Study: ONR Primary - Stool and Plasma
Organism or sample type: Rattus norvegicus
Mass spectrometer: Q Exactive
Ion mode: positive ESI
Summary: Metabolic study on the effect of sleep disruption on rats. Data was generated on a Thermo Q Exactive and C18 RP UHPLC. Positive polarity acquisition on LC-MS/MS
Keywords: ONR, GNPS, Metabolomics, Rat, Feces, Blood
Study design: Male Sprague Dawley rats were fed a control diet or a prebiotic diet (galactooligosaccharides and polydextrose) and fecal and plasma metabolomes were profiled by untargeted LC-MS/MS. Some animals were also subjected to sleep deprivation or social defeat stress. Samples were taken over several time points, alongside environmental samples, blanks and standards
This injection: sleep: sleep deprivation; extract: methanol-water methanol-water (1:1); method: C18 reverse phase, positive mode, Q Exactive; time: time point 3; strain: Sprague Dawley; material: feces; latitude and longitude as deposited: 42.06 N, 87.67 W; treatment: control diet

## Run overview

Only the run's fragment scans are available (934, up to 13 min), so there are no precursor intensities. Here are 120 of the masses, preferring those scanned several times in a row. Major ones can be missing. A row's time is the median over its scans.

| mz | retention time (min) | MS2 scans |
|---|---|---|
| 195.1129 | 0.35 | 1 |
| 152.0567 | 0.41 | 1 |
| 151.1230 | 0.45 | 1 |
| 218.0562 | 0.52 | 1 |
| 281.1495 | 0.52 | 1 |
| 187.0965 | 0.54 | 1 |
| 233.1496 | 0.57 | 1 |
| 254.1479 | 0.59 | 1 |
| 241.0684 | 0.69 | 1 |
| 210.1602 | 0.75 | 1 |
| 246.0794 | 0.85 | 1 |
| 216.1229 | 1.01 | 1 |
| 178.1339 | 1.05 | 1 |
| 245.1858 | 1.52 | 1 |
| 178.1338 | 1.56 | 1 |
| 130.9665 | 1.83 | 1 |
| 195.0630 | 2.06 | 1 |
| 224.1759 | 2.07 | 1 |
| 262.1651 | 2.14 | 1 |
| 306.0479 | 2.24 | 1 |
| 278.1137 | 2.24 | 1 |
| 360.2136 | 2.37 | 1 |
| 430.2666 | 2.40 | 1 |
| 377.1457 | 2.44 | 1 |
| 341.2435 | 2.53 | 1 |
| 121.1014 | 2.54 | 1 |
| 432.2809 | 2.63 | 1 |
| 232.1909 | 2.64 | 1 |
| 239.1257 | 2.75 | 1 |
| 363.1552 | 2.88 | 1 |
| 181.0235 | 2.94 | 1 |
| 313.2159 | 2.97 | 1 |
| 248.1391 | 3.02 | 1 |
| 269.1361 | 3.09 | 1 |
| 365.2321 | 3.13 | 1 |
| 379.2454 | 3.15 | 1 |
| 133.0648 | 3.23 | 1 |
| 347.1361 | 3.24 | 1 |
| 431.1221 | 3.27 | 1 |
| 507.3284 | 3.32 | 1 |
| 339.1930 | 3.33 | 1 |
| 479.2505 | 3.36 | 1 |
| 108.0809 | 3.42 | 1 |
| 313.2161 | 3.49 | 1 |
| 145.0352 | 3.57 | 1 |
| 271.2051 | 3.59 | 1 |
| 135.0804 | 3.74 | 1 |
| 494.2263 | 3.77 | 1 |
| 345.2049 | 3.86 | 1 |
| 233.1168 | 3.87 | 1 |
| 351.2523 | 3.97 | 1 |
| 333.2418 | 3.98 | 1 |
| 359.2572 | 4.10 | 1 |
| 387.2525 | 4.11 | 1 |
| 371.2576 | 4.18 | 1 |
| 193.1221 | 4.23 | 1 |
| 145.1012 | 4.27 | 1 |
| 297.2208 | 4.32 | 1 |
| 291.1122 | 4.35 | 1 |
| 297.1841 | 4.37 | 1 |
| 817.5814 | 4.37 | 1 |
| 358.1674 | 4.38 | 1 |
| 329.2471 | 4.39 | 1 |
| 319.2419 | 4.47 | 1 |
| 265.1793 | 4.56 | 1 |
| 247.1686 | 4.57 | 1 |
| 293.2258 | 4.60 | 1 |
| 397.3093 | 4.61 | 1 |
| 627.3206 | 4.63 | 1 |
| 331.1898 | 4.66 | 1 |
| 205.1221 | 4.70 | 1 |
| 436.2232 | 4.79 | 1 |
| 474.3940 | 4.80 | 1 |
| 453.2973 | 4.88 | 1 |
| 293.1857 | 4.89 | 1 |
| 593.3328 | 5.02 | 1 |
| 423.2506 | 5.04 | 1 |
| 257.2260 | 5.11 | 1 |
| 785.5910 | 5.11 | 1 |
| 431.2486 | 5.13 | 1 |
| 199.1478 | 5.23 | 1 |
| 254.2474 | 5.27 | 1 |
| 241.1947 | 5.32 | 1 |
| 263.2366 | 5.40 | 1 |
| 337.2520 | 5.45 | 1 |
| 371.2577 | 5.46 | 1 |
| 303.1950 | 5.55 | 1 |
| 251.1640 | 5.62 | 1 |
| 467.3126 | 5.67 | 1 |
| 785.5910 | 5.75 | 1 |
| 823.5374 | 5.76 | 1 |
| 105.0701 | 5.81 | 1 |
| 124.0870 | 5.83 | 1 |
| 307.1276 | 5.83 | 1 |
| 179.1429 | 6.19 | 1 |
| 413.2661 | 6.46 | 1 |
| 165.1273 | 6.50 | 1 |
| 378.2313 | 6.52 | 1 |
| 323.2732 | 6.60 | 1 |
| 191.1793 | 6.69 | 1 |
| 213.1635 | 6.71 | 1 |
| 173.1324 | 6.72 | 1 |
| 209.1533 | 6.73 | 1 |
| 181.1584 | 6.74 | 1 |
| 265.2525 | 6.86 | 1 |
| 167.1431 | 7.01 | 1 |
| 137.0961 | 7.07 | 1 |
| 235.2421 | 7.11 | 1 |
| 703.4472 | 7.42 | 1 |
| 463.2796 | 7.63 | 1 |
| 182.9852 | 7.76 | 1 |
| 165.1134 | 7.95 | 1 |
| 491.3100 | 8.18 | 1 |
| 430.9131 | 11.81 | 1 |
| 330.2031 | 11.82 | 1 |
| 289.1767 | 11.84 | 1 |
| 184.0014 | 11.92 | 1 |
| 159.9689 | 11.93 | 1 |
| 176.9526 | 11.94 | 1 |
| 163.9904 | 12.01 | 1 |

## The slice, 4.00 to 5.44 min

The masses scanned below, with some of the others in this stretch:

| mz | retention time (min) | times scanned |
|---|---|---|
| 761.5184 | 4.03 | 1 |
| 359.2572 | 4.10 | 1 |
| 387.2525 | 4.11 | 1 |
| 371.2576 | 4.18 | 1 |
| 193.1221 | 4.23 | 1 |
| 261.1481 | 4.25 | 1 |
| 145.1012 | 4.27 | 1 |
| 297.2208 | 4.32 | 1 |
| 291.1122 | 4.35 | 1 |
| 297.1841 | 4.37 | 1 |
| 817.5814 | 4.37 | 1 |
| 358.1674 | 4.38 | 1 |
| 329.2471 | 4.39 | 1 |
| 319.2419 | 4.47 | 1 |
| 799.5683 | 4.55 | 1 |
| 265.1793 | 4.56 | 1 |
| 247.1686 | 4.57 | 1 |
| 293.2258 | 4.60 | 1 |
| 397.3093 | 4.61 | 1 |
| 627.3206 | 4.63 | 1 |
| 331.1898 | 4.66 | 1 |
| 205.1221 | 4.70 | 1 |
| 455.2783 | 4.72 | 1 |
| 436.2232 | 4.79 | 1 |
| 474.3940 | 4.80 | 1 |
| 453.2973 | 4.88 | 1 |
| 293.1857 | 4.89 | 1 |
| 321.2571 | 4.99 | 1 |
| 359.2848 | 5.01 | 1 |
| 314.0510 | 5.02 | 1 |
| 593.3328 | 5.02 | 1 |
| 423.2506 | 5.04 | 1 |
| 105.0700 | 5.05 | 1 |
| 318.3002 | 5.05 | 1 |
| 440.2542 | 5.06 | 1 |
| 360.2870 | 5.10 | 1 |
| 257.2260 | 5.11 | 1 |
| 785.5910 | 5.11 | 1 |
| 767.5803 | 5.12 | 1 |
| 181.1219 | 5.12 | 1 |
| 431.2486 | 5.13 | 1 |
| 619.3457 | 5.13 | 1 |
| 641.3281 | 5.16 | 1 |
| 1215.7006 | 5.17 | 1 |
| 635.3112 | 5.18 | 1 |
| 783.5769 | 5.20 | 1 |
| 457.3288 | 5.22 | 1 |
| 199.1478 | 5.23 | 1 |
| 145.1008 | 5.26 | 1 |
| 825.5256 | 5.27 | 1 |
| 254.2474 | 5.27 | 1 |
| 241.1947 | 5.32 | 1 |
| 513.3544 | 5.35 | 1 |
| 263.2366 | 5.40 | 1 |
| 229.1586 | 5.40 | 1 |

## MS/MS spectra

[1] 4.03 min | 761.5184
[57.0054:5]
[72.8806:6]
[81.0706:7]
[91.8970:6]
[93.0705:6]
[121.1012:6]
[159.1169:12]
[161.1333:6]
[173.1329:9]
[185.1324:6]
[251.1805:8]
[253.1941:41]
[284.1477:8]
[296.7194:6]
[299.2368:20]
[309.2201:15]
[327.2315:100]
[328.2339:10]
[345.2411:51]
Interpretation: Best ion formula, uncertain: C44H73O10+.
Peaks: 327.2315 C22H31O2+; 299.2368 C21H31O+; 251.1805 C19H23+; 185.1324 C14H17+; 173.1329 C13H17+; 161.1333 C12H17+; 159.1169 C12H15+; 121.1012 C9H13+; 93.0705 C7H9+; 81.0706 C6H9+

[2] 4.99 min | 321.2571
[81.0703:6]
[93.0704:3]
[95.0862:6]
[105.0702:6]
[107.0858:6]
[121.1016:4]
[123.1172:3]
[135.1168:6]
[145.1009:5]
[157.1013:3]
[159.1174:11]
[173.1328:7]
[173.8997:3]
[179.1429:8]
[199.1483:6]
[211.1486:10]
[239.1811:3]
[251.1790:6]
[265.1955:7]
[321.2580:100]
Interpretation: Best ion formula, uncertain: C24H33+.
Peaks: 321.2580 C24H33+ precursor; 265.1955 C20H25+ (C4H8 lost); 251.1790 C19H23+ (C5H10 lost); 211.1486 C16H19+; 199.1483 C15H19+; 173.1328 C13H17+; 159.1174 C12H15+; 157.1013 C12H13+; 145.1009 C11H13+; 135.1168 C10H15+; 123.1172 C9H15+; 121.1016 C9H13+; 107.0858 C8H11+; 105.0702 C8H9+; 95.0862 C7H11+; 93.0704 C7H9+; 81.0703 C6H9+

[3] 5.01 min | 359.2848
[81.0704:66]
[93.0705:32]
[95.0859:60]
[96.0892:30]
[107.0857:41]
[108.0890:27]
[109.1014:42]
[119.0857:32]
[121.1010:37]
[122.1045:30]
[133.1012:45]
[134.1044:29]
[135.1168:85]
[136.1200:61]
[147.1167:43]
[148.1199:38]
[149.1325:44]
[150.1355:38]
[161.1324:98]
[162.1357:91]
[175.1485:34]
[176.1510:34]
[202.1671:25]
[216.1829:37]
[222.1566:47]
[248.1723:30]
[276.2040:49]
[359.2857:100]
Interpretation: Small ions: 149.1325 C11H17+, 147.1167 C11H15+, 135.1168 C10H15+, 133.1012 C10H13+, 121.1010 C9H13+, 119.0857 C9H11+, 109.1014 C8H13+, 107.0857 C8H11+, 95.0859 C7H11+, 93.0705 C7H9+, 81.0704 C6H9+. No formula scored well. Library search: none.

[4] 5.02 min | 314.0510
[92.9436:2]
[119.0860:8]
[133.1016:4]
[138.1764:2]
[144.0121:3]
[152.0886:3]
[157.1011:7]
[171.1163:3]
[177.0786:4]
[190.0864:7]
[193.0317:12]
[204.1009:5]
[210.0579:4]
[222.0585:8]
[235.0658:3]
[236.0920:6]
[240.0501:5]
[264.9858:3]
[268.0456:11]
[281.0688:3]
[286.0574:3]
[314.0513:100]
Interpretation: Best ion formula, uncertain: C13H16NO4S2+. This scan alone may not settle the call.
Peaks: 314.0513 C13H16NO4S2+ precursor; 286.0574 C12H16NO3S2+ (CO lost); 268.0456 C12H14NO2S2+ (CH2O2 lost); 236.0920 C12H14NO4+ (CH2S2 lost); 235.0658 C12H13NO2S+•; 222.0585 C11H12NO2S+ (C2H4O2S lost); 210.0579 C10H12NO2S+; 193.0317 C10H9O2S+; 190.0864 C11H12NO2+; 177.0786 C10H11NO2+•; 171.1163 C13H15+; 157.1011 C12H13+; 144.0121 C5H6NO2S+; 133.1016 C10H13+; 119.0860 C9H11+
Candidates for C13H15NO4S2 [M+H]+, with the chance of each: 0.18 Rentiapril, O=C(O)C1CSC(c2ccccc2O)N1C(=O)CCS; 0.82 none of these

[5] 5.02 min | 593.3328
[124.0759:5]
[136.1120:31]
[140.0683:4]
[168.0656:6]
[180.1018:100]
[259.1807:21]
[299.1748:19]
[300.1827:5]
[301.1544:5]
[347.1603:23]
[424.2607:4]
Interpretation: [M+H]+ of C33H44N4O6; best candidate, uncertain: Urobilinogen, CCC1=C(C)C(Cc2[nH]c(Cc3[nH]c(CC4NC(=O)C(C)=C4CC)c(C)c3CCC(=O)O)c(CCC(=O)O)c2C)NC1=O. Likely class: Tetrapyrroles and derivatives.
Peaks: 347.1603 C18H23N2O5+; 301.1544 C17H21N2O3+; 299.1748 C18H23N2O2+; 259.1807 C16H23N2O+; 180.1018 C10H14NO2+; 168.0656 C8H10NO3+; 136.1120 C9H14N+; 124.0759 C7H10NO+
Candidates for C33H44N4O6 [M+H]+, with the chance of each: 0.61 Urobilinogen, CCC1=C(C)C(Cc2[nH]c(Cc3[nH]c(CC4NC(=O)C(C)=C4CC)c(C)c3CCC(=O)O)c(CCC(=O)O)c2C)NC1=O; 0.08 CCC1=C(C)C(Cc2[nH]c(Cc3[nH]c(CC4NC(=O)C(CC)=C4C)c(C)c3CCC(=O)O)c(CCC(=O)O)c2C)NC1=O; 0.31 none of these

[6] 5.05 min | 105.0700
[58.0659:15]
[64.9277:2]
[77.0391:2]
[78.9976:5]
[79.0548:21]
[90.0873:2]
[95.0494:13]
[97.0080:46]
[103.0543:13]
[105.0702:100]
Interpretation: The ion is C8H9+.

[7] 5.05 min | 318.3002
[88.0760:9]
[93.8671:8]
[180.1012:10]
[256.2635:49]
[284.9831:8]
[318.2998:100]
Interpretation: Likely formula C18H39NO3 ([M+H]+, ion C18H40NO3+). Likely class: Organonitrogen compounds.
Peaks: 318.2998 C18H40NO3+ precursor; 256.2635 C16H34NO+ (C2H6O2 lost); 88.0760 C4H10NO+

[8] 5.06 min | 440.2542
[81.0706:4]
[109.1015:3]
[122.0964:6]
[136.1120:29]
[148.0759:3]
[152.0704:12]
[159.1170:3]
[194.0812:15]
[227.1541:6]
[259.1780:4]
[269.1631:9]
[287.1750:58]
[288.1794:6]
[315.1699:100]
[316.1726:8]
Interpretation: Best ion formula, uncertain: C25H34N3O4+. This ion alone may not settle the call.
Peaks: 315.1699 C18H23N2O3+; 287.1750 C17H23N2O2+; 227.1541 C15H19N2+; 194.0812 C10H12NO3+; 152.0704 C8H10NO2+; 136.1120 C9H14N+; 122.0964 C8H12N+

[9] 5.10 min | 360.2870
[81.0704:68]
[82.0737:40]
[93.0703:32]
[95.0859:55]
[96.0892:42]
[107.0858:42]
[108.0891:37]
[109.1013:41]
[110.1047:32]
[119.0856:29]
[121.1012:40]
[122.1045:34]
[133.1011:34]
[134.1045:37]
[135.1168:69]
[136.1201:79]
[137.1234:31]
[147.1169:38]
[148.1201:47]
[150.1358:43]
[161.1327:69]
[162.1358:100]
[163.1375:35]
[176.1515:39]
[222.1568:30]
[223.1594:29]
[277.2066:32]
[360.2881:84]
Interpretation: Small ions: 147.1169 C11H15+, 135.1168 C10H15+, 133.1011 C10H13+, 121.1012 C9H13+, 119.0856 C9H11+, 109.1013 C8H13+, 107.0858 C8H11+, 95.0859 C7H11+, 93.0703 C7H9+, 81.0704 C6H9+. No formula scored well. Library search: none.

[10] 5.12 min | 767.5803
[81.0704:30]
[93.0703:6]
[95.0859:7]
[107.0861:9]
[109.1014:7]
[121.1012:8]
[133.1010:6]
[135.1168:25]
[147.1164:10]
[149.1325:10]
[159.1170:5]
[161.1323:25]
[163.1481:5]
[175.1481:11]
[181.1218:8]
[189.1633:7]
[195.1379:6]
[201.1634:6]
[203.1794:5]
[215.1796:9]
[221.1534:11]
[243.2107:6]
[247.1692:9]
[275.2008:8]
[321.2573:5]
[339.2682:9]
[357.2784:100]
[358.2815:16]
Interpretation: Tentatively CC(CCC(=O)OC1CCC2(C)C(CCC3C2CC(O)C2(C)C(C(C)CCC(=O)O)CCC32)C1)C1CCC2C3CCC4CC(O)CCC4(C)C3CC(O)C12C or a related isomer (C48H78O7, [M+H]+). Likely class: Steroids and steroid derivatives.
Peaks: 357.2784 C24H37O2+; 339.2682 C24H35O+; 321.2573 C24H33+; 275.2008 C18H27O2+; 247.1692 C16H23O2+; 243.2107 C18H27+; 221.1534 C14H21O2+; 215.1796 C16H23+; 203.1794 C15H23+; 201.1634 C15H21+; 195.1379 C12H19O2+; 189.1633 C14H21+; 181.1218 C11H17O2+; 175.1481 C13H19+; 163.1481 C12H19+; 161.1323 C12H17+; 159.1170 C12H15+; 149.1325 C11H17+; 147.1164 C11H15+; 135.1168 C10H15+; 133.1010 C10H13+; 121.1012 C9H13+; 109.1014 C8H13+; 107.0861 C8H11+; 95.0859 C7H11+; 93.0703 C7H9+; 81.0704 C6H9+

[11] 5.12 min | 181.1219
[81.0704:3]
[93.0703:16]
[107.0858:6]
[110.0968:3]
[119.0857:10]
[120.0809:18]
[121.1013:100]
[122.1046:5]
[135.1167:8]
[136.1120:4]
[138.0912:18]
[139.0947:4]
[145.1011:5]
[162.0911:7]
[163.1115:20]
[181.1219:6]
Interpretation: Losses from the precursor: H2O to 163.1115, C2H4O2 to 121.1013. Ranked ion formulas (unconfirmed): C11H17O2+ 0.89. Assuming C11H17O2+: assigned product ions: 163.1115 C11H15O+, 145.1011 C11H13+, 135.1167 C10H15+, 121.1013 C9H13+, 119.0857 C9H11+, 107.0858 C8H11+, 93.0703 C7H9+. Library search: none.

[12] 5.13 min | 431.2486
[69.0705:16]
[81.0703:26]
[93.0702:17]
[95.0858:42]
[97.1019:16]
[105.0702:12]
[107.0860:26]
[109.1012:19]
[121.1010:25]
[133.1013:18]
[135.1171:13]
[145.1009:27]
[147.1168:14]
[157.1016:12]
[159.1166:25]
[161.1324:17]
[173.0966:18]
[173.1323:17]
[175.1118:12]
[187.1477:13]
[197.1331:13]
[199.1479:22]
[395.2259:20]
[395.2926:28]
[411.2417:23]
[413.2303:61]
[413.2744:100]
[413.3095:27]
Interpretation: Small ions: 173.1323 C13H17+, 161.1324 C12H17+, 159.1166 C12H15+, 157.1016 C12H13+, 147.1168 C11H15+, 145.1009 C11H13+, 135.1171 C10H15+, 133.1013 C10H13+, 121.1010 C9H13+, 109.1012 C8H13+, 107.0860 C8H11+, 105.0702 C8H9+, 97.1019 C7H13+, 95.0858 C7H11+, 93.0702 C7H9+, 81.0703 C6H9+, 69.0705 C5H9+. No formula scored well. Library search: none.

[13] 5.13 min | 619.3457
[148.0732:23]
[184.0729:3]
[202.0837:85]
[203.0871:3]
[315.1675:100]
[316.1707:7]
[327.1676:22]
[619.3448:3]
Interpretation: [M+Na]+ of C33H48N4O6, probably Stercobilinogen, CCC1C(=O)NC(Cc2[nH]c(Cc3[nH]c(CC4NC(=O)C(C)C4CC)c(C)c3CCC(=O)O)c(CCC(=O)O)c2C)C1C.
Peaks: 619.3448 C33H48N4NaO6+ precursor; 202.0837 C10H13NNaO2+; 148.0732 C7H11NNaO+
Candidates for C33H48N4O6 [M+Na]+, with the chance of each: 0.77 Stercobilinogen, CCC1C(=O)NC(Cc2[nH]c(Cc3[nH]c(CC4NC(=O)C(C)C4CC)c(C)c3CCC(=O)O)c(CCC(=O)O)c2C)C1C; 0.23 none of these

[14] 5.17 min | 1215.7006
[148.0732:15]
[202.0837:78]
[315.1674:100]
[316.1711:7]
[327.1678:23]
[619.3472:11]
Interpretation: Elutes with scan 13, and together they fit one molecule, C33H48N4O6, as [M+Na]+ there and [2M+Na]+ here. So this ion is probably C66H96N8NaO12+.
Peaks: 148.0732 C7H11NNaO+

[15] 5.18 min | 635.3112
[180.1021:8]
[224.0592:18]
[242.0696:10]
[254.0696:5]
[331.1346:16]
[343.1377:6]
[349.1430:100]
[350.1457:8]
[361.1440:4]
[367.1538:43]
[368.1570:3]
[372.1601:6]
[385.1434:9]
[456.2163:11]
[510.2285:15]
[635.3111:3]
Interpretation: Ranked ion formulas (unconfirmed): C39H43N2O6+ 0.17. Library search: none.

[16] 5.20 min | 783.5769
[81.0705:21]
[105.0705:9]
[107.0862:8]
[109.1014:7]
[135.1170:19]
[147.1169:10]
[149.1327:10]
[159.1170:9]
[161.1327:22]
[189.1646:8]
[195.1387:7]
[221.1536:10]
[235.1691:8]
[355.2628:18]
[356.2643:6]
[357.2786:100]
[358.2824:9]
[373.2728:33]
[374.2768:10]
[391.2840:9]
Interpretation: Best ion formula, uncertain: C48H79O8+.
Peaks: 391.2840 C24H39O4+; 373.2728 C24H37O3+; 357.2786 C24H37O2+; 355.2628 C24H35O2+; 235.1691 C15H23O2+; 221.1536 C14H21O2+; 195.1387 C12H19O2+; 189.1646 C14H21+; 161.1327 C12H17+; 159.1170 C12H15+; 149.1327 C11H17+; 147.1169 C11H15+; 135.1170 C10H15+; 109.1014 C8H13+; 107.0862 C8H11+; 105.0705 C8H9+; 81.0705 C6H9+
Candidates for C48H78O8 [M+H]+, with the chance of each: 0.08 CC(CCC(=O)O)C1CCC2C3C(O)CC4CC(OC(=O)CCC(C)C5CCC6C7C(O)CC8CC(O)CCC8(C)C7CC(O)C56C)CCC4(C)C3CCC12C; 0.03 CC(CCC(=O)OC1CCC2(C)C(C1)CC(O)C1C2CC(O)C2(C)C(C(C)CCC(=O)O)CCC12)C1CCC2C3CCC4CC(O)CCC4(C)C3CC(O)C12C; 0.89 none of these

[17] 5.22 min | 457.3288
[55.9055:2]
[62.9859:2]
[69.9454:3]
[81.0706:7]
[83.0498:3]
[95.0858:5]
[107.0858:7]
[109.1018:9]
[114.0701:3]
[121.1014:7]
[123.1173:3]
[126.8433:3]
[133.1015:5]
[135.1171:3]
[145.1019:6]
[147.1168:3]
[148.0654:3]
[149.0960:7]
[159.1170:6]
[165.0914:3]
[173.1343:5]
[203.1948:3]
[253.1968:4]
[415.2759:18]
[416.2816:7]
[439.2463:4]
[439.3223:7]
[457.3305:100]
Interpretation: Best ion formula, uncertain: C29H45O4+. This scan alone may not settle the call.
Peaks: 457.3305 C29H45O4+ precursor; 439.3223 C29H43O3+ (H2O lost); 165.0914 C10H13O2+; 159.1170 C12H15+; 149.0960 C10H13O+; 147.1168 C11H15+; 145.1019 C11H13+; 135.1171 C10H15+; 133.1015 C10H13+; 123.1173 C9H15+; 121.1014 C9H13+; 109.1018 C8H13+; 107.0858 C8H11+; 95.0858 C7H11+; 83.0498 C5H7O+; 81.0706 C6H9+

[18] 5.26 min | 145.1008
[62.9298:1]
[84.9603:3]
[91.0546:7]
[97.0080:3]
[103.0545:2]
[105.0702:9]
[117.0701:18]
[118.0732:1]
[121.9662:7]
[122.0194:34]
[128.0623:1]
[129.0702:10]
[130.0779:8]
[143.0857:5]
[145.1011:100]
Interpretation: The ion is C11H13+.
Peaks: 145.1011 C11H13+ precursor; 130.0779 C10H10+•; 129.0702 C10H9+ (CH4 lost); 117.0701 C9H9+ (C2H4 lost); 105.0702 C8H9+ (C3H4 lost); 103.0545 C8H7+ (C3H6 lost); 91.0546 C7H7+ (C4H6 lost)
Candidates for C11H14O [M+H-H2O]+, with the chance of each: 0.04 4-methyl-1,2,3,4-tetrahydronaphthalen-1-ol, CC1CCC(O)c2ccccc21; 0.04 1-methyl-3,4-dihydro-2H-naphthalen-1-ol, CC1(O)CCCc2ccccc21; 0.03 2,2-dimethyl-1,3-dihydroinden-1-ol, CC1(C)Cc2ccccc2C1O; 0.89 none of these

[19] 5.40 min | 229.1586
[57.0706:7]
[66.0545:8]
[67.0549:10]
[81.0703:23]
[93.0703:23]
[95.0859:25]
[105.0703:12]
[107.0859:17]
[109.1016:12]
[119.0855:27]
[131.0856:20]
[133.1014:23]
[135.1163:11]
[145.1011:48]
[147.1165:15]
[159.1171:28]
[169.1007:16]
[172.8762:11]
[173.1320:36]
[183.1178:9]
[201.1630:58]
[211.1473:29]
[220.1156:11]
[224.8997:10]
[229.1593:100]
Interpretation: The ion is C16H21O+.
Peaks: 229.1593 C16H21O+ precursor; 183.1178 C14H15+ (C2H6O lost); 173.1320 C13H17+ (C3H4O lost); 169.1007 C13H13+ (C3H8O lost); 159.1171 C12H15+ (C4H6O lost); 147.1165 C11H15+ (C5H6O lost); 145.1011 C11H13+ (C5H8O lost); 135.1163 C10H15+ (C6H6O lost); 133.1014 C10H13+ (C6H8O lost); 131.0856 C10H11+ (C6H10O lost); 119.0855 C9H11+; 109.1016 C8H13+; 107.0859 C8H11+; 105.0703 C8H9+; 95.0859 C7H11+; 93.0703 C7H9+; 81.0703 C6H9+; 67.0549 C5H7+; 57.0706 C4H9+

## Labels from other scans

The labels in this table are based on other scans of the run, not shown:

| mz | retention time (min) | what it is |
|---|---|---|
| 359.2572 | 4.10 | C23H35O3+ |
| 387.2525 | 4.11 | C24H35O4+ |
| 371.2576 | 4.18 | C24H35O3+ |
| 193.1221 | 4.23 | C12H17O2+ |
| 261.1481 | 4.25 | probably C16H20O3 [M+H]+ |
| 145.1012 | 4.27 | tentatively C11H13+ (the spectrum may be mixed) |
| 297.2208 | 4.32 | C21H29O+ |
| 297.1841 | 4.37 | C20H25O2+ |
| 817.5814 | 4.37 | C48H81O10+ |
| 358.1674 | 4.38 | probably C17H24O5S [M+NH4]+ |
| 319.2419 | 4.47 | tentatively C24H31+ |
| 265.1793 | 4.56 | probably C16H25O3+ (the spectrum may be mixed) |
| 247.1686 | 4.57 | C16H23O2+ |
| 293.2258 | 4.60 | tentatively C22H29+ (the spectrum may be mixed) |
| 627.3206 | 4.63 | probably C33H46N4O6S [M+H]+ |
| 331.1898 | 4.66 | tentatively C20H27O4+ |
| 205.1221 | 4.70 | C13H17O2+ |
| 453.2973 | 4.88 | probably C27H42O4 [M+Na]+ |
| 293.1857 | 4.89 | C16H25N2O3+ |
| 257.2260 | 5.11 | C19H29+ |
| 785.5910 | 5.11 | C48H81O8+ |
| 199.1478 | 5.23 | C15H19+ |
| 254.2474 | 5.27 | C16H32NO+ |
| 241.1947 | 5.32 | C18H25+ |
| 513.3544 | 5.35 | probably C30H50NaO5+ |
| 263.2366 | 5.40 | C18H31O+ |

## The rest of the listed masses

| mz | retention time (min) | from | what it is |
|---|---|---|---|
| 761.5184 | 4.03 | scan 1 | tentatively C44H73O10+ |
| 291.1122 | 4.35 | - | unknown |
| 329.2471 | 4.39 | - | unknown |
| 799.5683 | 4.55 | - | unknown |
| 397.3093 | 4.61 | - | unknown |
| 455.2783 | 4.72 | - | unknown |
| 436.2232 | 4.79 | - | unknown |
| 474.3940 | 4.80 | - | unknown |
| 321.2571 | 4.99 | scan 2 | tentatively C24H33+ |
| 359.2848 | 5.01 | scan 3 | unknown |
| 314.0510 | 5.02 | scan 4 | tentatively C13H16NO4S2+ |
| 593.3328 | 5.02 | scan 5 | tentatively Urobilinogen, C33H44N4O6 [M+H]+ |
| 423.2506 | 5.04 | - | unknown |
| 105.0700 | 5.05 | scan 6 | probably C8H9+ |
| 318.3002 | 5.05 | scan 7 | probably C18H39NO3 [M+H]+ |
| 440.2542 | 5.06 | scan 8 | tentatively C25H34N3O4+ |
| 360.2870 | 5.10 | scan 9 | unknown |
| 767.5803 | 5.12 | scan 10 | tentatively CC(CCC(=O)OC1CCC2(C)C(CCC3C2CC(O)C2(C)C(C(C)CCC(=O)O)CCC32)C1)C1CCC2C3CCC4CC(O)CCC4(C)C3CC(O)C12C or an isomer, C48H78O7 [M+H]+ |
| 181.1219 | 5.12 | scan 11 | unknown |
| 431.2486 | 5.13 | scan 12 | unknown |
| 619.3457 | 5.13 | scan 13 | likely Stercobilinogen, C33H48N4O6 [M+Na]+ |
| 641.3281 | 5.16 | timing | probably [M+2Na-H]+ of the molecule that gives 619.3457 (likely Stercobilinogen) |
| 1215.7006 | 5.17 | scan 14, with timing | probably [2M+Na]+ of the molecule that gives 619.3457 (likely Stercobilinogen) |
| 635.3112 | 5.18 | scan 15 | unknown |
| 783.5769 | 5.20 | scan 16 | tentatively C48H79O8+ |
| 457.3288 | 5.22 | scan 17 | tentatively C29H45O4+ |
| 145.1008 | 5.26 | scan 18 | C11H13+ |
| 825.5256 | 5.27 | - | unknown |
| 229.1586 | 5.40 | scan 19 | C16H21O+ |

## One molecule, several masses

- At 5.13 min, 3 masses probably come from one molecule, likely Stercobilinogen (C33H48N4O6): 619.3457 [M+Na]+, 641.3281 [M+2Na-H]+ and 1215.7006 [2M+Na]+.